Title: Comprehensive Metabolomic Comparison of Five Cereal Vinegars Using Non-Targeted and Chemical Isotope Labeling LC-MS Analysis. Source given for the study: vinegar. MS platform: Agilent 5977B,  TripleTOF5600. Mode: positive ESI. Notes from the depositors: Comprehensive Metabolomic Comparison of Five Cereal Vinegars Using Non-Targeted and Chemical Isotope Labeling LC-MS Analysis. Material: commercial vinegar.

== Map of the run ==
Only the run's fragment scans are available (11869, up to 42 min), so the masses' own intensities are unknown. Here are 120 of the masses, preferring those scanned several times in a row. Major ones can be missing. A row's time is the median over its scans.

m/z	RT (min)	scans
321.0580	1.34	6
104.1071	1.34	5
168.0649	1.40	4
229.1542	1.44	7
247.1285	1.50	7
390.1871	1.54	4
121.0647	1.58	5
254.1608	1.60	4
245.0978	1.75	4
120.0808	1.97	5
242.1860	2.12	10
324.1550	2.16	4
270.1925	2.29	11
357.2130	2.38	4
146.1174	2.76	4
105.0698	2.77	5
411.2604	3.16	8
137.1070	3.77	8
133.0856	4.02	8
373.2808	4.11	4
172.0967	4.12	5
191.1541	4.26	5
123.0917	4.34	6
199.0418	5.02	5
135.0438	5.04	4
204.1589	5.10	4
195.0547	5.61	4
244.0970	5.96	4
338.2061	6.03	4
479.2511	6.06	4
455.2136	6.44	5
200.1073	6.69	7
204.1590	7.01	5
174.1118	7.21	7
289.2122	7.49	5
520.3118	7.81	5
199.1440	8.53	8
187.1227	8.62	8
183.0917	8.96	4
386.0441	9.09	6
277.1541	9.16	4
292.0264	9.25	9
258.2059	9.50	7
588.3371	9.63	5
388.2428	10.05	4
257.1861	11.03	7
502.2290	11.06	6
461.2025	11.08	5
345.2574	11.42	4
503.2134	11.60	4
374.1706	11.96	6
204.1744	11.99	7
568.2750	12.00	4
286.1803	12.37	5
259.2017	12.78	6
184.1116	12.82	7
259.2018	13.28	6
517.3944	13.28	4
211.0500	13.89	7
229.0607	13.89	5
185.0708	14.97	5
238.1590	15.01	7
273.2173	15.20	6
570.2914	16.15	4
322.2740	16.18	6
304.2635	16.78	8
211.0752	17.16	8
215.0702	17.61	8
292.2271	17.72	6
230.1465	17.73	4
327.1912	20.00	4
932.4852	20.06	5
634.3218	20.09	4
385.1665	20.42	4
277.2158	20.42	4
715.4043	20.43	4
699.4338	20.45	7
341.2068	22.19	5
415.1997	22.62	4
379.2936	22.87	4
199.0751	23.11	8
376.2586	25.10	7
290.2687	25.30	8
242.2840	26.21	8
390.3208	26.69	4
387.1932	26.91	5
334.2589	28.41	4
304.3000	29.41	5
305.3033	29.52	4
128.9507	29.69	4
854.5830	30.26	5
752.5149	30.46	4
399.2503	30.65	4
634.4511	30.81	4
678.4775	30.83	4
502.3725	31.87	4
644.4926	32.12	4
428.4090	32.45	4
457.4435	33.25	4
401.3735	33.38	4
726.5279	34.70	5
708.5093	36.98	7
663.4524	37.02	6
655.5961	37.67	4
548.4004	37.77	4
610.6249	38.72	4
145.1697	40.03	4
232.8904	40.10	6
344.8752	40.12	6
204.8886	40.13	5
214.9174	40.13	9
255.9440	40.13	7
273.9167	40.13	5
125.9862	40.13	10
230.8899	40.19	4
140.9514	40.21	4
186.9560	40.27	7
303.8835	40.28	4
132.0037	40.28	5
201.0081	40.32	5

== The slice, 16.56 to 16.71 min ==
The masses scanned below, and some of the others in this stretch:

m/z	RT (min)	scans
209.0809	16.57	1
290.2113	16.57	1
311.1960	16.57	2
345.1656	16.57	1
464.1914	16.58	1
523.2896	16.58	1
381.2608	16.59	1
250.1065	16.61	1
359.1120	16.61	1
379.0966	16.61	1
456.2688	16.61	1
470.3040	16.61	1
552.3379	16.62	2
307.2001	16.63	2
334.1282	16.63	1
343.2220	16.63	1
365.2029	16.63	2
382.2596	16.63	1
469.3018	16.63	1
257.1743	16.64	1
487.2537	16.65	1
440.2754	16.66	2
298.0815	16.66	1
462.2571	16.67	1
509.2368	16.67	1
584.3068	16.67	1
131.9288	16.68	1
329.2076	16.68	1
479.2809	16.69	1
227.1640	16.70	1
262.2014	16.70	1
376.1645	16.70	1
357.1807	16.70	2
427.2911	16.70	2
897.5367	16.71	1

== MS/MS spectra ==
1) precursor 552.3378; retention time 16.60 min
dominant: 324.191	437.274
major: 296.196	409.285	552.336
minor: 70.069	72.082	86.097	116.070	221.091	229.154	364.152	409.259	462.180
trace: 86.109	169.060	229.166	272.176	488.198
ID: Low-mass fragments fit 116.070 C5H10NO2+, 86.097 C5H12N+, 72.082 C4H10N+.

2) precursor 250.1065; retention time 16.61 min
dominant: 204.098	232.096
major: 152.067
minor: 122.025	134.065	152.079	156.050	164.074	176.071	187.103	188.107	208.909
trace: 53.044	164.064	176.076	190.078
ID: Best ion formula, uncertain: C13H16NO4+. Another ion of the same compound would help confirm this.

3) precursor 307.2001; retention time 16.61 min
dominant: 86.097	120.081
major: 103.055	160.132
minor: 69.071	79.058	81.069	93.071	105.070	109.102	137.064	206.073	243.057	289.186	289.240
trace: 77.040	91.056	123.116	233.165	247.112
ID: C17H27N2O3+; most likely C17H26N2O3 as [M+H]+. No structure assigned.
Structure candidates for C17H26N2O3 [M+H]+, most likely first:
CCOC(=O)C(CC(C)C)NC(=O)C(N)Cc1ccccc1 (in silico), p=0.20
something else, p=0.80
Peak assignments:
69.071 C5H9+
81.069 C6H9+
86.097 C5H12N+
103.055 C8H7+
105.070 C8H9+
109.102 C8H13+
120.081 C8H10N+
160.132 C8H18NO2+
233.165 C14H21N2O+ (C3H6O2 lost)

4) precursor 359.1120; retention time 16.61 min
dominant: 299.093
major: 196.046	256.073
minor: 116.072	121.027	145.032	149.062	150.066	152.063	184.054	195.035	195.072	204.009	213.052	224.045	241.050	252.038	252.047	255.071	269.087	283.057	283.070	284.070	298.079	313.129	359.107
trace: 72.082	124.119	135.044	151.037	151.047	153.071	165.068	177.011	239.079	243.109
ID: The ion is C19H19O7+.
Peak assignments:
121.027 C7H5O2+
241.050 C14H9O4+
299.093 C17H15O5+ (C2H4O2 lost)

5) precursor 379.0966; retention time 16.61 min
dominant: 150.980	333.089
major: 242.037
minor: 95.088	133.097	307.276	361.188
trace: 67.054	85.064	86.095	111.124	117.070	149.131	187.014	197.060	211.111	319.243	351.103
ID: Candidate ion formulas, none certain: C17H19N2O6S+ 0.30.

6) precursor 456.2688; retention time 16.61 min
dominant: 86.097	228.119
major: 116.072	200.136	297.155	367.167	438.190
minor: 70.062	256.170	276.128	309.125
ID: Low-mass fragments fit 116.072 C5H10NO2+, 86.097 C5H12N+. Often a marker: 86.097 (leucine or isoleucine immonium); isomers are possible.

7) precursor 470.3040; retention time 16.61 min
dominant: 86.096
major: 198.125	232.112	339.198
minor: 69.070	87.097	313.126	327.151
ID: Low-mass fragments fit 86.096 C5H12N+, 69.070 C5H9+. Often a marker: 86.096 (leucine or isoleucine immonium); isomers are possible.

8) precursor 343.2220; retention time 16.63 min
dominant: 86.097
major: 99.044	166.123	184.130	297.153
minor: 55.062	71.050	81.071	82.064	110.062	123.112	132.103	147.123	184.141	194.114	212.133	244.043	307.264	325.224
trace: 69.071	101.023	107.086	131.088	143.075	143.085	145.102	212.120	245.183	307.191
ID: C17H31N2O5+; most likely C17H30N2O5 as [M+H]+. No structure assigned. Likely class: Carboxylic acids and derivatives.
Peak assignments:
71.050 C4H7O+
81.071 C6H9+
82.064 C5H8N+
86.097 C5H12N+
99.044 C5H7O2+
132.103 C6H14NO2+
145.102 C11H13+
166.123 C10H16NO+

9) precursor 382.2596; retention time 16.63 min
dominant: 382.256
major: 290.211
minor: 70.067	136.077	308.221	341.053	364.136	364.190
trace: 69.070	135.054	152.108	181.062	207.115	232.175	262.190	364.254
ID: Likely 2,3-dihydroxypropyl 4-(11-hydroxyundecylamino)benzoate, O=C(OCC(O)CO)c1ccc(NCCCCCCCCCCCO)cc1 or a close isomer (C21H35NO5, [M+H]+).

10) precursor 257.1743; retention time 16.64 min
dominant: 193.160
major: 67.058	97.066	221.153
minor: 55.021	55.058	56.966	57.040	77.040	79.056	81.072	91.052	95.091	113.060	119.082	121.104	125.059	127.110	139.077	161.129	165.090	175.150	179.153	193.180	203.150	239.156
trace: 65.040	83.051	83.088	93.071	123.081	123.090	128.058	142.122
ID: Candidate ion formulas, none certain: C14H25O4+ 0.24. Mass differences fit 2 H2O to 221.153, CH2O2 + H2O to 193.160. Low-mass fragments fit 97.066 C6H9O+.

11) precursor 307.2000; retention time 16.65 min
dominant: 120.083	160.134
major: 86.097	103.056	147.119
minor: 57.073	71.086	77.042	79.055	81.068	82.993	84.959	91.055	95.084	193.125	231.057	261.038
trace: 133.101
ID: Best ion formula, uncertain: C17H27N2O3+.

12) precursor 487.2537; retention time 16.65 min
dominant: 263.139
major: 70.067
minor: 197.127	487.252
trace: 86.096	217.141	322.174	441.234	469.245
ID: The ion is C25H35N4O6+.
Peak assignments:
197.127 C10H17N2O2+
263.139 C14H19N2O3+
487.252 C25H35N4O6+ (precursor)

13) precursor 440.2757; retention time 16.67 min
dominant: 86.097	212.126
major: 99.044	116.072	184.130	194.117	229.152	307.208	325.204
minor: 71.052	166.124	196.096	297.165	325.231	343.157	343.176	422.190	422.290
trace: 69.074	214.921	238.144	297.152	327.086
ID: Low-mass fragments fit 166.124 C10H16NO+, 86.097 C5H12N+. Often a marker: 86.097 (leucine or isoleucine immonium); isomers are possible.

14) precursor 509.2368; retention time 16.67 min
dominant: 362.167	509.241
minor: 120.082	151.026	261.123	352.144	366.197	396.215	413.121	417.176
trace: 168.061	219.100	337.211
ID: The ion is C25H34N4NaO6+. Another ion of the same compound would help confirm this.
Peak assignments:
168.061 C3H10N3O5+
219.100 C11H16NaO3+
352.144 C23H18N3O+
362.167 C16H25N3NaO5+
509.241 C25H34N4NaO6+ (precursor)

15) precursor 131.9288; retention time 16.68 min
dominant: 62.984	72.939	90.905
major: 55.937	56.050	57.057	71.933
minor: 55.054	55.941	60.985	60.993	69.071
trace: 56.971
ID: Likely inorganic or metal-containing ion.

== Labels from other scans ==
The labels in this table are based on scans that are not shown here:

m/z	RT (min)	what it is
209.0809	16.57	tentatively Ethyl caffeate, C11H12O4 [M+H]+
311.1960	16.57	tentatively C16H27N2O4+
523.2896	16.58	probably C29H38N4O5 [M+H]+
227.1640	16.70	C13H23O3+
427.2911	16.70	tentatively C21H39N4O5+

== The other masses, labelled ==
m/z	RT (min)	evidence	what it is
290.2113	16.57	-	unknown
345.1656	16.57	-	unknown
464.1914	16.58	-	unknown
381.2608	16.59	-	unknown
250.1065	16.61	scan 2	tentatively C13H16NO4+
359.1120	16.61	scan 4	C19H19O7+
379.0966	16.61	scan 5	unknown
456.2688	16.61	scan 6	unknown
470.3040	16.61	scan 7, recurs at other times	unknown (perhaps background, or a peak's tail)
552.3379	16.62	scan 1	unknown
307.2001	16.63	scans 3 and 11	probably C17H26N2O3 [M+H]+
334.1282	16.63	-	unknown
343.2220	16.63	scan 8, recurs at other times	probably C17H30N2O5 [M+H]+ (perhaps background, or a peak's tail)
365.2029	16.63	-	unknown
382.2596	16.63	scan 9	likely 2,3-dihydroxypropyl 4-(11-hydroxyundecylamino)benzoate or an isomer, C21H35NO5 [M+H]+
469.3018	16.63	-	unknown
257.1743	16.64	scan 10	unknown
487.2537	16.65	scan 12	C25H35N4O6+
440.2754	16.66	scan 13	unknown
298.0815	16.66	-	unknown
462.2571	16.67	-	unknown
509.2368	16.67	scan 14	probably C25H34N4NaO6+
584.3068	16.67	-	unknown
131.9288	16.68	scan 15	probably an inorganic or metal-containing ion
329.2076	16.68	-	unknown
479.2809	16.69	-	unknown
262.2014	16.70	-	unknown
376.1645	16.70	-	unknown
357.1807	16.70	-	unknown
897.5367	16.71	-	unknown